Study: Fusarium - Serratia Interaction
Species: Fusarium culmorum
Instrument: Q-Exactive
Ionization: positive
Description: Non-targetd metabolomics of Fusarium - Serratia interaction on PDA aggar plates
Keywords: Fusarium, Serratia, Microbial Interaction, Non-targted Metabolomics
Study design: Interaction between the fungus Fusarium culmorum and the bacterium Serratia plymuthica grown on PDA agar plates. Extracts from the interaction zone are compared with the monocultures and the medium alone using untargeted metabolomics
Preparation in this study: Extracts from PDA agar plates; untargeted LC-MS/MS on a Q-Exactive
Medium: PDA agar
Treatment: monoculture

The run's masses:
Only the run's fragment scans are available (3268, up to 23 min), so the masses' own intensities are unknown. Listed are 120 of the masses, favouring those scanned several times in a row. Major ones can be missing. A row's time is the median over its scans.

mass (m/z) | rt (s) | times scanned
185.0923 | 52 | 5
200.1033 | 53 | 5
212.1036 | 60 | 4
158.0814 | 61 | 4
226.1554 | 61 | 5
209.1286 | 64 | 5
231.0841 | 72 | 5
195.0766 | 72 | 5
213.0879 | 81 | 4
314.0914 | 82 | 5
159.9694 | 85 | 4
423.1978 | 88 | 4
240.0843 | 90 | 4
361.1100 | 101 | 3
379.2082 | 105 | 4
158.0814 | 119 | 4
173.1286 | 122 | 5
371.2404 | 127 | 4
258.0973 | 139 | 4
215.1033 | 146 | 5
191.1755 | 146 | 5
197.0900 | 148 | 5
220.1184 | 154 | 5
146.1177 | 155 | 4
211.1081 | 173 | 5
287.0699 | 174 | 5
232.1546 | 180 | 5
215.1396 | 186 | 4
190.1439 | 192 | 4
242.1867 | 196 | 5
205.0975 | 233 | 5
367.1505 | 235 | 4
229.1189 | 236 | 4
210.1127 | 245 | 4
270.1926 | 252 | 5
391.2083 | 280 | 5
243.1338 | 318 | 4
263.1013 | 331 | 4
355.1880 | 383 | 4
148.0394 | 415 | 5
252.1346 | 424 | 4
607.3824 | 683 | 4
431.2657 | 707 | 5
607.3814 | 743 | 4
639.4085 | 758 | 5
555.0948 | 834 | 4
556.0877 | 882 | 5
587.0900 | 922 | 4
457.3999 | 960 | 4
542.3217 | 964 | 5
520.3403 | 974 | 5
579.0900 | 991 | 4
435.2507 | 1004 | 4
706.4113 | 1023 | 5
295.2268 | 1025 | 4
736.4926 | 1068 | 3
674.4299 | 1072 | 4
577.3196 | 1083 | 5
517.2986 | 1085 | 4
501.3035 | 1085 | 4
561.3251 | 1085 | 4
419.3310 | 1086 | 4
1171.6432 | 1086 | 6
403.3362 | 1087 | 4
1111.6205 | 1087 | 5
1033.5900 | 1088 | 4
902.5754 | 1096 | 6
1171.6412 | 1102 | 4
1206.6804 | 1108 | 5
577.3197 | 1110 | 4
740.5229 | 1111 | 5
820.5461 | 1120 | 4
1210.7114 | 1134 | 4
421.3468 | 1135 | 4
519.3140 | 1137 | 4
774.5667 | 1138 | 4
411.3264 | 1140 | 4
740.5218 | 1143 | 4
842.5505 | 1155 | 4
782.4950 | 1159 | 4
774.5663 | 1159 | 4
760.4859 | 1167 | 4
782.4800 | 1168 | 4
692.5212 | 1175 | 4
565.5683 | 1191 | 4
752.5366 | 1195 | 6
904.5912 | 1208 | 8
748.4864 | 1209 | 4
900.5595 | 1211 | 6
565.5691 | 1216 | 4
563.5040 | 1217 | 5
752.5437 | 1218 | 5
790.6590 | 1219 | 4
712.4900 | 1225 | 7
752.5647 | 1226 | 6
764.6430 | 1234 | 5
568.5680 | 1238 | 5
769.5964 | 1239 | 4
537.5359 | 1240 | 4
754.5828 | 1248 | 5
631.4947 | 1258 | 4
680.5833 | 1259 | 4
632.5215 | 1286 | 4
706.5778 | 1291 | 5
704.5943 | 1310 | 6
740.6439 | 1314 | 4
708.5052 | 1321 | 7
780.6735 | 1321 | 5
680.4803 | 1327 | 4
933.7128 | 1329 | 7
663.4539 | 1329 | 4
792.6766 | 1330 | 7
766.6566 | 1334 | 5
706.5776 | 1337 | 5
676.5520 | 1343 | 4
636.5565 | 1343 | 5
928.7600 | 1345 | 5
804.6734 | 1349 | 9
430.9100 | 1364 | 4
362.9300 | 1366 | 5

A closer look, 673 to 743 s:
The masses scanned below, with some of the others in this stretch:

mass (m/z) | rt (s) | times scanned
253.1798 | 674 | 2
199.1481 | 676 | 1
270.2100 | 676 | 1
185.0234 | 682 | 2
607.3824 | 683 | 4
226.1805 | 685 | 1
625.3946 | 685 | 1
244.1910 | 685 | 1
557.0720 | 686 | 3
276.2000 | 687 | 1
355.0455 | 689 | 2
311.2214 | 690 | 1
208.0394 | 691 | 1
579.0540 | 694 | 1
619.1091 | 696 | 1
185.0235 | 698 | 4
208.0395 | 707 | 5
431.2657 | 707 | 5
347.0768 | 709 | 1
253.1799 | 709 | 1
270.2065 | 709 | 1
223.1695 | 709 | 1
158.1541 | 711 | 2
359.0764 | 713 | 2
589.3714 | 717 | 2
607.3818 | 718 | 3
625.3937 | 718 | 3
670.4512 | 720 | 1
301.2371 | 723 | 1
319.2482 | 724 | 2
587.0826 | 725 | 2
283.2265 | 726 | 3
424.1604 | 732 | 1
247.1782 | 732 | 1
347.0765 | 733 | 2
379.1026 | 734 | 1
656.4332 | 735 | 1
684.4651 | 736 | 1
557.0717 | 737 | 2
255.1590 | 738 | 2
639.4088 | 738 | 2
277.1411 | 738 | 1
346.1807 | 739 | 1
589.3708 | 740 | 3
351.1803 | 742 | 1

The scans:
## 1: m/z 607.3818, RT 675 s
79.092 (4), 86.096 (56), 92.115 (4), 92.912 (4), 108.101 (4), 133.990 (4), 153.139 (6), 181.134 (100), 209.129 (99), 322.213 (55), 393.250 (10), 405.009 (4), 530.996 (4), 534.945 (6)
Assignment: Tentative composition C30H51N6O7+.
Annotated peaks:
- m/z 393.250 C20H33N4O4+
- m/z 322.213 C17H28N3O3+
- m/z 209.129 C11H17N2O2+
- m/z 181.134 C10H17N2O+
- m/z 153.139 C9H17N2+
- m/z 86.096 C5H12N+
Ranked candidates for C30H50N6O7 [M+H]+:
- fusahexin, CC(C)CC1NC(=O)C(C)NC(=O)C(CC(C)C)NC(=O)C(CC(C)C)NC(=O)C2CCC3OC(C)C(NC1=O)C(=O)N32 0.10
- CCC(C)C1NC(=O)C2CC=CN2C(=O)C(C(C)O)NC(=O)C(CC(C)C)NC(=O)C(C)NC(=O)C(CC(C)C)NC1=O (in silico) 0.07
- other 0.83

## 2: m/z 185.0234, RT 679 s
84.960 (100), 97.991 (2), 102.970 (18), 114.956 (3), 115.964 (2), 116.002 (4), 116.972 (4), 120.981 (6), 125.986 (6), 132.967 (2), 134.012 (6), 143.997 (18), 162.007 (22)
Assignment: Probably not a sample metabolite as such: calcium adduct ion, CaC5H9N2O3+.

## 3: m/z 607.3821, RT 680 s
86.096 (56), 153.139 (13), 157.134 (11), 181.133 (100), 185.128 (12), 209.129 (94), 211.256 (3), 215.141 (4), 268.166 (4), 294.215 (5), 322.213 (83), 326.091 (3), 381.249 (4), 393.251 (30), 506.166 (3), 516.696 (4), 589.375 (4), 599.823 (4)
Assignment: Tentative composition C30H51N6O7+.
Annotated peaks:
- m/z 322.213 C17H28N3O3+
- m/z 294.215 C11H28N5O4+
- m/z 268.166 C13H22N3O3+
- m/z 209.129 C11H17N2O2+
- m/z 185.128 C9H17N2O2+
- m/z 181.133 C10H17N2O+
- m/z 157.134 C8H17N2O+
- m/z 153.139 C9H17N2+
- m/z 86.096 C5H12N+
Ranked candidates for C30H50N6O7 [M+H]+:
- fusahexin, CC(C)CC1NC(=O)C(C)NC(=O)C(CC(C)C)NC(=O)C(CC(C)C)NC(=O)C2CCC3OC(C)C(NC1=O)C(=O)N32 0.10
- CCC(C)C1NC(=O)C2CC=CN2C(=O)C(C(C)O)NC(=O)C(CC(C)C)NC(=O)C(C)NC(=O)C(CC(C)C)NC1=O (in silico) 0.07
- other 0.83

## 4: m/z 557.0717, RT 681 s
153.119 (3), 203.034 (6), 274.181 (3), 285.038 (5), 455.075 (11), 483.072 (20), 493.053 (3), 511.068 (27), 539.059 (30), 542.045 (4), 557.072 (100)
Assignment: Ion C29H17O12+, likely [M+H]+ of C29H16O12; structure open. A better scan would help confirm this.
Annotated peaks:
- m/z 557.072 C29H17O12+ precursor
- m/z 539.059 C29H15O11+ (H2O lost)
- m/z 511.068 C28H15O10+ (CH2O2 lost)
- m/z 483.072 C27H15O9+ (C2H2O3 lost)
- m/z 455.075 C26H15O8+ (C3H2O4 lost)
- m/z 203.034 C11H7O4+
Ranked candidates for C29H16O12 [M+H]+:
- Morakotin D, COc1cc(O)c2c(c1)C(=O)c1c(c(O)cc(O)c1-c1c(O)cc(O)c3c1C(=O)c1cc(O)cc(O)c1C3=O)C2=O 0.06
- COc1c2c(cc(O)c1-c1c(O)cc3c(c1O)C(=O)c1c(O)cc(O)cc1C3=O)C(=O)c1cc(O)cc(O)c1C2=O (in silico) 0.05
- other 0.89

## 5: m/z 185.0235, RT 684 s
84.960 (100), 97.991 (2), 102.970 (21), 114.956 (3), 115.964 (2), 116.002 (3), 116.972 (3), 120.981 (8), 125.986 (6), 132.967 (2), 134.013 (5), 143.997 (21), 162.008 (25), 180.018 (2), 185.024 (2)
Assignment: Probably not a sample metabolite as such: calcium adduct ion, CaC5H9N2O3+.

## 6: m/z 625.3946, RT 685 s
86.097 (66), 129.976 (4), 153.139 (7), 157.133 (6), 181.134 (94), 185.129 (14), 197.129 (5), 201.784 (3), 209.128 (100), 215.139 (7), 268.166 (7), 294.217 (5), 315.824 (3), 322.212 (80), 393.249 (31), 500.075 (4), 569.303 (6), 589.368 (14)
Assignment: Tentative composition C30H53N6O8+.
Annotated peaks:
- m/z 589.368 C30H49N6O6+ (2 H2O lost)
- m/z 322.212 C17H28N3O3+
- m/z 268.166 C13H22N3O3+
- m/z 215.139 C10H19N2O3+
- m/z 209.128 C11H17N2O2+
- m/z 197.129 C10H17N2O2+
- m/z 185.129 C9H17N2O2+
- m/z 181.134 C10H17N2O+
- m/z 157.133 C8H17N2O+
- m/z 153.139 C9H17N2+
- m/z 86.097 C5H12N+

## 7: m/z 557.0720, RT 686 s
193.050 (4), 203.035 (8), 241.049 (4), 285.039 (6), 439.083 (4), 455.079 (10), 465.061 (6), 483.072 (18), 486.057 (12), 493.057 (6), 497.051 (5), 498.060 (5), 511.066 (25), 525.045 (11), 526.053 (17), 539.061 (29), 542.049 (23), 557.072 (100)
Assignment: Ion C29H17O12+, likely [M+H]+ of C29H16O12; structure open.
Annotated peaks:
- m/z 557.072 C29H17O12+ precursor
- m/z 539.061 C29H15O11+ (H2O lost)
- m/z 511.066 C28H15O10+ (CH2O2 lost)
- m/z 498.060 C27H14O10+•
- m/z 486.057 C26H14O10+•
- m/z 483.072 C27H15O9+ (C2H2O3 lost)
- m/z 439.083 C26H15O7+ (C3H2O5 lost)
- m/z 285.039 C15H9O6+
- m/z 241.049 C14H9O4+
- m/z 203.035 C11H7O4+
Ranked candidates for C29H16O12 [M+H]+:
- Morakotin D, COc1cc(O)c2c(c1)C(=O)c1c(c(O)cc(O)c1-c1c(O)cc(O)c3c1C(=O)c1cc(O)cc(O)c1C3=O)C2=O 0.07
- COc1c2c(cc(O)c1-c1c(O)cc3c(c1O)C(=O)c1c(O)cc(O)cc1C3=O)C(=O)c1cc(O)cc(O)c1C2=O (in silico) 0.06
- COc1cc(O)c2c(c1-c1c(O)cc(O)c3c1C(=O)c1cc(O)cc(O)c1C3=O)C(=O)c1cc(O)cc(O)c1C2=O (in silico) 0.03
- other 0.84

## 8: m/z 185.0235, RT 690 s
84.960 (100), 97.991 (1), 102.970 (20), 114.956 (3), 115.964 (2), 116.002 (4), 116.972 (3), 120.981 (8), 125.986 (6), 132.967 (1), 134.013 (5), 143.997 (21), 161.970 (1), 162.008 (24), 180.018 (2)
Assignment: Probably not a sample metabolite as such: calcium adduct ion, CaC5H9N2O3+.

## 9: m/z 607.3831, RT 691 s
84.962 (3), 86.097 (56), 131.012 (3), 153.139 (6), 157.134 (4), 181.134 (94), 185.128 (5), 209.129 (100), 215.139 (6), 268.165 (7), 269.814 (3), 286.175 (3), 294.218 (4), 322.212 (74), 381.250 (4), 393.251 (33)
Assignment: Tentative composition C30H51N6O7+.
Annotated peaks:
- m/z 381.250 C19H33N4O4+
- m/z 322.212 C17H28N3O3+
- m/z 294.218 C16H28N3O2+
- m/z 268.165 C13H22N3O3+
- m/z 215.139 C10H19N2O3+
- m/z 209.129 C11H17N2O2+
- m/z 185.128 C9H17N2O2+
- m/z 181.134 C10H17N2O+
- m/z 153.139 C9H17N2+
- m/z 86.097 C5H12N+
Ranked candidates for C30H50N6O7 [M+H]+:
- fusahexin, CC(C)CC1NC(=O)C(C)NC(=O)C(CC(C)C)NC(=O)C(CC(C)C)NC(=O)C2CCC3OC(C)C(NC1=O)C(=O)N32 0.10
- CCC(C)C1NC(=O)C2CC=CN2C(=O)C(C(C)O)NC(=O)C(CC(C)C)NC(=O)C(C)NC(=O)C(CC(C)C)NC1=O (in silico) 0.07
- other 0.83

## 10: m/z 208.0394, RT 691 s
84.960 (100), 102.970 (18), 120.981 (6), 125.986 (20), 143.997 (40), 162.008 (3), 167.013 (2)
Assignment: Probably not a sample metabolite as such: calcium adduct ion, CaC7H10N3O2+.

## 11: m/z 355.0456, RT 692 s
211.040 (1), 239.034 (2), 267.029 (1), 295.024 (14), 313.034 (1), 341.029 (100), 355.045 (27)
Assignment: Ion C18H11O8+, likely [M+H]+ of C18H10O8; structure open.
Annotated peaks:
- m/z 355.045 C18H11O8+ precursor
- m/z 341.029 C17H9O8+ (CH2 lost)

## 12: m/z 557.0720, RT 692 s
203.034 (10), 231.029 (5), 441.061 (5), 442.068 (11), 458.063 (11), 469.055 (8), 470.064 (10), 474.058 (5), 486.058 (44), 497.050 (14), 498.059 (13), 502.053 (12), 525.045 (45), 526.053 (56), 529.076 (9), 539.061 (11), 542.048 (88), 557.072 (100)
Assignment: Ion C29H17O12+, likely [M+H]+ of C29H16O12; structure open.
Annotated peaks:
- m/z 557.072 C29H17O12+ precursor
- m/z 539.061 C29H15O11+ (H2O lost)
- m/z 529.076 C28H17O11+ (CO lost)
- m/z 502.053 C26H14O11+•
- m/z 498.059 C27H14O10+•
- m/z 486.058 C26H14O10+•
- m/z 470.064 C26H14O9+•
- m/z 458.063 C25H14O9+•
- m/z 442.068 C25H14O8+•
- m/z 441.061 C25H13O8+ (C4H4O4 lost)
- m/z 231.029 C12H7O5+
- m/z 203.034 C11H7O4+
Ranked candidates for C29H16O12 [M+H]+:
- Morakotin D, COc1cc(O)c2c(c1)C(=O)c1c(c(O)cc(O)c1-c1c(O)cc(O)c3c1C(=O)c1cc(O)cc(O)c1C3=O)C2=O 0.07
- COc1c2c(cc(O)c1-c1c(O)cc3c(c1O)C(=O)c1c(O)cc(O)cc1C3=O)C(=O)c1cc(O)cc(O)c1C2=O (in silico) 0.06
- COc1cc(O)c2c(c1-c1c(O)cc(O)c3c1C(=O)c1cc(O)cc(O)c1C3=O)C(=O)c1cc(O)cc(O)c1C2=O (in silico) 0.03
- other 0.84

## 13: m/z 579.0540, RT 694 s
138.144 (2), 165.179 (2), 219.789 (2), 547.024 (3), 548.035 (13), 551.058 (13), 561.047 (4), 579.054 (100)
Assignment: Ion C29H16NaO12+, likely [M+Na]+ of C29H16O12; structure open. This ion alone may not settle the call.
Annotated peaks:
- m/z 579.054 C29H16NaO12+ precursor
- m/z 551.058 C28H16NaO11+ (CO lost)

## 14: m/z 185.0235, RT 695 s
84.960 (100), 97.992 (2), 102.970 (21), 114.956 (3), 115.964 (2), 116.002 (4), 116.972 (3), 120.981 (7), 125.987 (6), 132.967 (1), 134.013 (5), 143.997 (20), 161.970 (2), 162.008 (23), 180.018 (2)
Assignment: Probably not a sample metabolite as such: calcium adduct ion, CaC5H9N2O3+.

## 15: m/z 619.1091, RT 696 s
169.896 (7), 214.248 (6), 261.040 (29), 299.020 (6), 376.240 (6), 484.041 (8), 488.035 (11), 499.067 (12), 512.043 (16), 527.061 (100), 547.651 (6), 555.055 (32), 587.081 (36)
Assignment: Formula C31H22O14 ([M+H]+), rings plus double bonds: 21. No structure assigned.
Annotated peaks:
- m/z 587.081 C30H19O13+ (CH4O lost)
- m/z 555.055 C29H15O12+
- m/z 527.061 C28H15O11+ (C3H8O3 lost)
- m/z 499.067 C27H15O10+ (C4H8O4 lost)
- m/z 261.040 C13H9O6+

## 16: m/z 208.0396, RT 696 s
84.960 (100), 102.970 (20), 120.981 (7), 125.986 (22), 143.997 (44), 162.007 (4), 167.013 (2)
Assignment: Probably not a sample metabolite as such: calcium adduct ion, CaC7H10N3O2+.

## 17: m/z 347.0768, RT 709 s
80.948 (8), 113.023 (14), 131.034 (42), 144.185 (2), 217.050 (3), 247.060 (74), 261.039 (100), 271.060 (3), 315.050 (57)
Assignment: Tentative composition C17H15O8+.
Annotated peaks:
- m/z 315.050 C16H11O7+ (CH4O lost)
- m/z 261.039 C13H9O6+ (C4H6O2 lost)
- m/z 247.060 C13H11O5+ (C4H4O3 lost)
- m/z 131.034 C5H7O4+
- m/z 113.023 C5H5O3+

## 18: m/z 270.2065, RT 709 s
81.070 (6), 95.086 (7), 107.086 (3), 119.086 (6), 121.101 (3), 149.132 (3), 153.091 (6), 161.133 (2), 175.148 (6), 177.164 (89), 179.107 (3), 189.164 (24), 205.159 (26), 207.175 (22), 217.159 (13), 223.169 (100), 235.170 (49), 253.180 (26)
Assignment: Ion C15H28NO3+, likely [M+NH4]+ of C15H24O3; structure open.
Annotated peaks:
- m/z 253.180 C15H25O3+ (NH3 lost)
- m/z 235.170 C15H23O2+ (H2O + NH3 lost)
- m/z 223.169 C14H23O2+ (CH5NO lost)
- m/z 217.159 C15H21O+ (2 H2O + NH3 lost)
- m/z 207.175 C14H23O+ (CH5NO2 lost)
- m/z 205.159 C14H21O+
- m/z 189.164 C14H21+
- m/z 177.164 C13H21+ (C2H7NO3 lost)
- m/z 175.148 C13H19+
- m/z 153.091 C9H13O2+ (C6H15NO lost)
- m/z 119.086 C9H11+
- m/z 95.086 C7H11+ (C8H17NO3 lost)
- m/z 81.070 C6H9+ (C9H19NO3 lost)

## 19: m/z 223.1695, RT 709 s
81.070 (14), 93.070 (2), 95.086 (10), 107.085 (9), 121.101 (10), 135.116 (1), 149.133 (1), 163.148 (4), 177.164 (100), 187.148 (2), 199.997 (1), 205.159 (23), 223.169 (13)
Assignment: Tentative composition C14H23O2+. The call may need more than this one scan.
Annotated peaks:
- m/z 223.169 C14H23O2+ precursor
- m/z 205.159 C14H21O+ (H2O lost)
- m/z 177.164 C13H21+ (CH2O2 lost)
- m/z 121.101 C9H13+ (C5H10O2 lost)
- m/z 107.085 C8H11+ (C6H12O2 lost)
- m/z 95.086 C7H11+ (C7H12O2 lost)
- m/z 81.070 C6H9+ (C8H14O2 lost)

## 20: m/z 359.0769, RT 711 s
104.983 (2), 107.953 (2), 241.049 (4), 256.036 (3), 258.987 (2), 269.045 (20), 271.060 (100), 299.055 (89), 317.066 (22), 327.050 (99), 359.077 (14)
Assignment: Composition C18H15O8+; not identified further.
Annotated peaks:
- m/z 359.077 C18H15O8+ precursor
- m/z 327.050 C17H11O7+ (CH4O lost)
- m/z 317.066 C16H13O7+ (C2H2O lost)
- m/z 299.055 C16H11O6+ (C2H4O2 lost)
- m/z 271.060 C15H11O5+ (C3H4O3 lost)
- m/z 269.045 C15H9O5+ (C3H6O3 lost)
- m/z 241.049 C14H9O4+ (C4H6O4 lost)

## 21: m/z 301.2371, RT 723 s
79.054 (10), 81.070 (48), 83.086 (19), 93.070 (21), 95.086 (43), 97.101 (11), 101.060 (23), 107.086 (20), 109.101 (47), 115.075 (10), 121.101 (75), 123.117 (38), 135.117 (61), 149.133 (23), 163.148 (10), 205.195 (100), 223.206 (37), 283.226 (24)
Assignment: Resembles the [M+H]+ spectrum of Avocadene 2-acetate (C=CCCCCCCCCCCCC(O)CC(CO)OC(C)=O, m/z 329.2686); the precursor differs by -C2H4. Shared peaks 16, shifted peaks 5. That gives C17H32O4 ([M+H]+). Likely change: C2H4 fewer (chain two carbons shorter). The link is tentative.
Annotated peaks:
- m/z 223.206 C15H27O+ (C2H6O3 lost)
- m/z 205.195 C15H25+
- m/z 163.148 C12H19+
- m/z 149.133 C11H17+
- m/z 135.117 C10H15+
- m/z 123.117 C9H15+ (C8H18O4 lost)
- m/z 121.101 C9H13+
- m/z 109.101 C8H13+ (C9H20O4 lost)
- m/z 107.086 C8H11+
- m/z 97.101 C7H13+
- m/z 95.086 C7H11+
- m/z 93.070 C7H9+
- m/z 83.086 C6H11+
- m/z 81.070 C6H9+
- m/z 79.054 C6H7+

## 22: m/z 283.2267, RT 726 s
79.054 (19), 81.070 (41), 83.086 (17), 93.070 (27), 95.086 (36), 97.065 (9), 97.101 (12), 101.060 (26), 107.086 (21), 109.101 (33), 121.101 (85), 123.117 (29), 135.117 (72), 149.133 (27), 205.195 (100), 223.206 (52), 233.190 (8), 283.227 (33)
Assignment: Elutes with scan 21, and together they fit one molecule, C17H32O4, as [M+H]+ there and [M+H-H2O]+ here. The ion is then C17H31O3+.
Annotated peaks:
- m/z 283.227 C17H31O3+ precursor
- m/z 233.190 C16H25O+
- m/z 223.206 C15H27O+ (C2H4O2 lost)
- m/z 205.195 C15H25+ (C2H6O3 lost)
- m/z 149.133 C11H17+ (C6H14O3 lost)
- m/z 135.117 C10H15+ (C7H16O3 lost)
- m/z 123.117 C9H15+ (C8H16O3 lost)
- m/z 121.101 C9H13+ (C8H18O3 lost)
- m/z 109.101 C8H13+ (C9H18O3 lost)
- m/z 107.086 C8H11+ (C9H20O3 lost)
- m/z 101.060 C5H9O2+ (C12H22O lost)
- m/z 97.101 C7H13+ (C10H18O3 lost)
- m/z 97.065 C6H9O+ (C11H22O2 lost)
- m/z 95.086 C7H11+ (C10H20O3 lost)
- m/z 93.070 C7H9+ (C10H22O3 lost)
- m/z 83.086 C6H11+
- m/z 81.070 C6H9+
- m/z 79.054 C6H7+

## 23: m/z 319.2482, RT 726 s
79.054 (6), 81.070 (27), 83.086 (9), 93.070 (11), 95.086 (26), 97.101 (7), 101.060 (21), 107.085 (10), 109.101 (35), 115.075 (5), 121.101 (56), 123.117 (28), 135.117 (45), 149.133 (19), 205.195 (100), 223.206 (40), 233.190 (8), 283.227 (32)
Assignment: Ion C17H35O5+, likely [M+H]+ of C17H34O5; structure open. Class: Fatty Acyls.
Annotated peaks:
- m/z 283.227 C17H31O3+ (2 H2O lost)
- m/z 233.190 C16H25O+
- m/z 223.206 C15H27O+
- m/z 205.195 C15H25+
- m/z 149.133 C11H17+
- m/z 135.117 C10H15+
- m/z 123.117 C9H15+
- m/z 121.101 C9H13+
- m/z 115.075 C6H11O2+
- m/z 109.101 C8H13+
- m/z 107.085 C8H11+
- m/z 101.060 C5H9O2+
- m/z 97.101 C7H13+
- m/z 95.086 C7H11+
- m/z 93.070 C7H9+
- m/z 83.086 C6H11+
- m/z 81.070 C6H9+
- m/z 79.054 C6H7+

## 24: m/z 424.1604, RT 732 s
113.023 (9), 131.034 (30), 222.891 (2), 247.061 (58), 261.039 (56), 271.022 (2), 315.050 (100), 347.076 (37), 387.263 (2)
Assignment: Formula candidates: C20H26NO9+, score 0.66. Top candidate: [M+NH4]+ of C20H22O9. If C20H26NO9+: assigned ions: 347.076 C17H15O8+, 261.039 C13H9O6+, 247.061 C13H11O5+, 131.034 C5H7O4+, 113.023 C5H5O3+. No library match.

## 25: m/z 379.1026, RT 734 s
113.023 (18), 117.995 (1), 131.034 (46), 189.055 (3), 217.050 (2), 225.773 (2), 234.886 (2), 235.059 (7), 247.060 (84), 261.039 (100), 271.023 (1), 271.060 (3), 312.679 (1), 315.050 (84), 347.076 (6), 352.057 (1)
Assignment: Tentative composition C18H19O9+.
Annotated peaks:
- m/z 347.076 C17H15O8+ (CH4O lost)
- m/z 315.050 C16H11O7+
- m/z 261.039 C13H9O6+ (C5H10O3 lost)
- m/z 247.060 C13H11O5+ (C5H8O4 lost)
- m/z 235.059 C12H11O5+ (C6H8O4 lost)
- m/z 131.034 C5H7O4+
- m/z 113.023 C5H5O3+

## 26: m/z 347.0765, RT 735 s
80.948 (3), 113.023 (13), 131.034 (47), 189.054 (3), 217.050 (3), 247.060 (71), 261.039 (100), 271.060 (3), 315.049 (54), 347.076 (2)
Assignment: Tentative composition C17H15O8+.
Annotated peaks:
- m/z 347.076 C17H15O8+ precursor
- m/z 315.049 C16H11O7+ (CH4O lost)
- m/z 261.039 C13H9O6+ (C4H6O2 lost)
- m/z 247.060 C13H11O5+ (C4H4O3 lost)
- m/z 131.034 C5H7O4+
- m/z 113.023 C5H5O3+

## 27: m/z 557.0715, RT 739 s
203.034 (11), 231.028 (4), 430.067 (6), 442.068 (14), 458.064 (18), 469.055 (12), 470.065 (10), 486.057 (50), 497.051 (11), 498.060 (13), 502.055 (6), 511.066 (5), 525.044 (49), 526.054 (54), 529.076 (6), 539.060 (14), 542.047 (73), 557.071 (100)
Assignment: Ion C29H17O12+, likely [M+H]+ of C29H16O12; structure open.
Annotated peaks:
- m/z 557.071 C29H17O12+ precursor
- m/z 539.060 C29H15O11+ (H2O lost)
- m/z 529.076 C28H17O11+ (CO lost)
- m/z 511.066 C28H15O10+ (CH2O2 lost)
- m/z 498.060 C27H14O10+•
- m/z 486.057 C26H14O10+•
- m/z 470.065 C26H14O9+•
- m/z 458.064 C25H14O9+•
- m/z 442.068 C25H14O8+•
- m/z 231.028 C12H7O5+
- m/z 203.034 C11H7O4+
Ranked candidates for C29H16O12 [M+H]+:
- Morakotin D, COc1cc(O)c2c(c1)C(=O)c1c(c(O)cc(O)c1-c1c(O)cc(O)c3c1C(=O)c1cc(O)cc(O)c1C3=O)C2=O 0.07
- COc1c2c(cc(O)c1-c1c(O)cc3c(c1O)C(=O)c1c(O)cc(O)cc1C3=O)C(=O)c1cc(O)cc(O)c1C2=O (in silico) 0.06
- COc1cc(O)c2c(c1-c1c(O)cc(O)c3c1C(=O)c1cc(O)cc(O)c1C3=O)C(=O)c1cc(O)cc(O)c1C2=O (in silico) 0.03
- other 0.84

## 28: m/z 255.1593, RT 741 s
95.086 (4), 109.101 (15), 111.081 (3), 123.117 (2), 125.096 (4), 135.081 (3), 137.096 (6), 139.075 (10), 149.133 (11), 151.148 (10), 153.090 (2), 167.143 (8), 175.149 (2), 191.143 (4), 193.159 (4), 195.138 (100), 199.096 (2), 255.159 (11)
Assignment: Composition C14H23O4+; not identified further.
Annotated peaks:
- m/z 255.159 C14H23O4+ precursor
- m/z 195.138 C12H19O2+ (C2H4O2 lost)
- m/z 191.143 C13H19O+ (CH2O2 + H2O lost)
- m/z 167.143 C11H19O+ (C3H4O3 lost)
- m/z 151.148 C11H19+ (C3H4O4 lost)
- m/z 149.133 C11H17+ (C3H6O4 lost)
- m/z 139.075 C8H11O2+ (C6H12O2 lost)
- m/z 137.096 C9H13O+ (C5H10O3 lost)
- m/z 109.101 C8H13+ (C6H10O4 lost)

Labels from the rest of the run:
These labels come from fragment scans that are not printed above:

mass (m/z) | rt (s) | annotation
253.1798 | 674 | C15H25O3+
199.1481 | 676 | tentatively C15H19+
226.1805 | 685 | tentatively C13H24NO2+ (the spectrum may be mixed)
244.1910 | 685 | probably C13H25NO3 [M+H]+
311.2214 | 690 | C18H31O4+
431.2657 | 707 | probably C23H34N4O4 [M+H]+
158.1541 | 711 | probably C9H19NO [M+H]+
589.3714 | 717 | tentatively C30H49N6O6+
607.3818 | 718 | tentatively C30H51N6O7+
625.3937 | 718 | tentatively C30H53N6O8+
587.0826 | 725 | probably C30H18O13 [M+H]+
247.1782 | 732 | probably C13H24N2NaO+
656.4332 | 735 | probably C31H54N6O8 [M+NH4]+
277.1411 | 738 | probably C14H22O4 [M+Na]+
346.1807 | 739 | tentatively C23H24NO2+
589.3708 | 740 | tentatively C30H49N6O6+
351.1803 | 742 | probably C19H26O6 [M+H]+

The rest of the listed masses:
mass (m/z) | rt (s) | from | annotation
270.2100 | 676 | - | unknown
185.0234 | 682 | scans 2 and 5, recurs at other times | probably a calcium adduct ion (perhaps background, or a peak's tail)
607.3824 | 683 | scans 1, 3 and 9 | tentatively C30H51N6O7+
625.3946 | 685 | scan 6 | tentatively C30H53N6O8+
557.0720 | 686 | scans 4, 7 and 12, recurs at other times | probably C29H16O12 [M+H]+ (perhaps background, or a peak's tail)
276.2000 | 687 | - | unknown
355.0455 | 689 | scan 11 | probably C18H10O8 [M+H]+
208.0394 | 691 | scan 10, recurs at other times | probably a calcium adduct ion (perhaps background, or a peak's tail)
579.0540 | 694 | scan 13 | probably C29H16O12 [M+Na]+
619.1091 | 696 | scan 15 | probably C31H22O14 [M+H]+
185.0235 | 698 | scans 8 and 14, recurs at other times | probably a calcium adduct ion (perhaps background, or a peak's tail)
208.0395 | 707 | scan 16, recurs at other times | probably a calcium adduct ion (perhaps background, or a peak's tail)
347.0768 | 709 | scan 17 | tentatively C17H15O8+
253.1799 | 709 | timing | probably [M+H]+ of the molecule that gives 270.2065 (C15H24O3)
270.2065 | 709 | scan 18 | probably C15H24O3 [M+NH4]+
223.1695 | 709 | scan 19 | tentatively C14H23O2+
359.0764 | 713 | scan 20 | C18H15O8+
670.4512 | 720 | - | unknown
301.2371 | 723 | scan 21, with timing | probably [M+H-H2O]+ of the molecule that gives 319.2482 (C17H34O5)
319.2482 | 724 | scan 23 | probably C17H34O5 [M+H]+
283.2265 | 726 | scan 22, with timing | probably [M+H-2H2O]+ of the molecule that gives 319.2482 (C17H34O5)
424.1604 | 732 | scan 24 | unknown
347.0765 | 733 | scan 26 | tentatively C17H15O8+
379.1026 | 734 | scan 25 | tentatively C18H19O9+
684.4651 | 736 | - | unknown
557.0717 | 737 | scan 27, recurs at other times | probably C29H16O12 [M+H]+ (perhaps background, or a peak's tail)
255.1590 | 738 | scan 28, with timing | probably [M+H]+ of the molecule that gives 277.1411 (C14H22O4)
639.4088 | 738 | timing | probably [M+H]+ of the molecule that gives 656.4332 (C31H54N6O8)

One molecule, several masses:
- At 709 s, 2 masses probably come from one molecule, C15H24O3: 270.2065 [M+NH4]+ and 253.1799 [M+H]+.
- At 724 s, 3 masses probably come from one molecule, C17H34O5: 319.2482 [M+H]+, 301.2371 [M+H-H2O]+ and 283.2265 [M+H-2H2O]+.
- At 735 s, 2 masses probably come from one molecule, C31H54N6O8: 656.4332 [M+NH4]+ and 639.4088 [M+H]+.
- At 738 s, 2 masses probably come from one molecule, C14H22O4: 277.1411 [M+Na]+ and 255.1590 [M+H]+.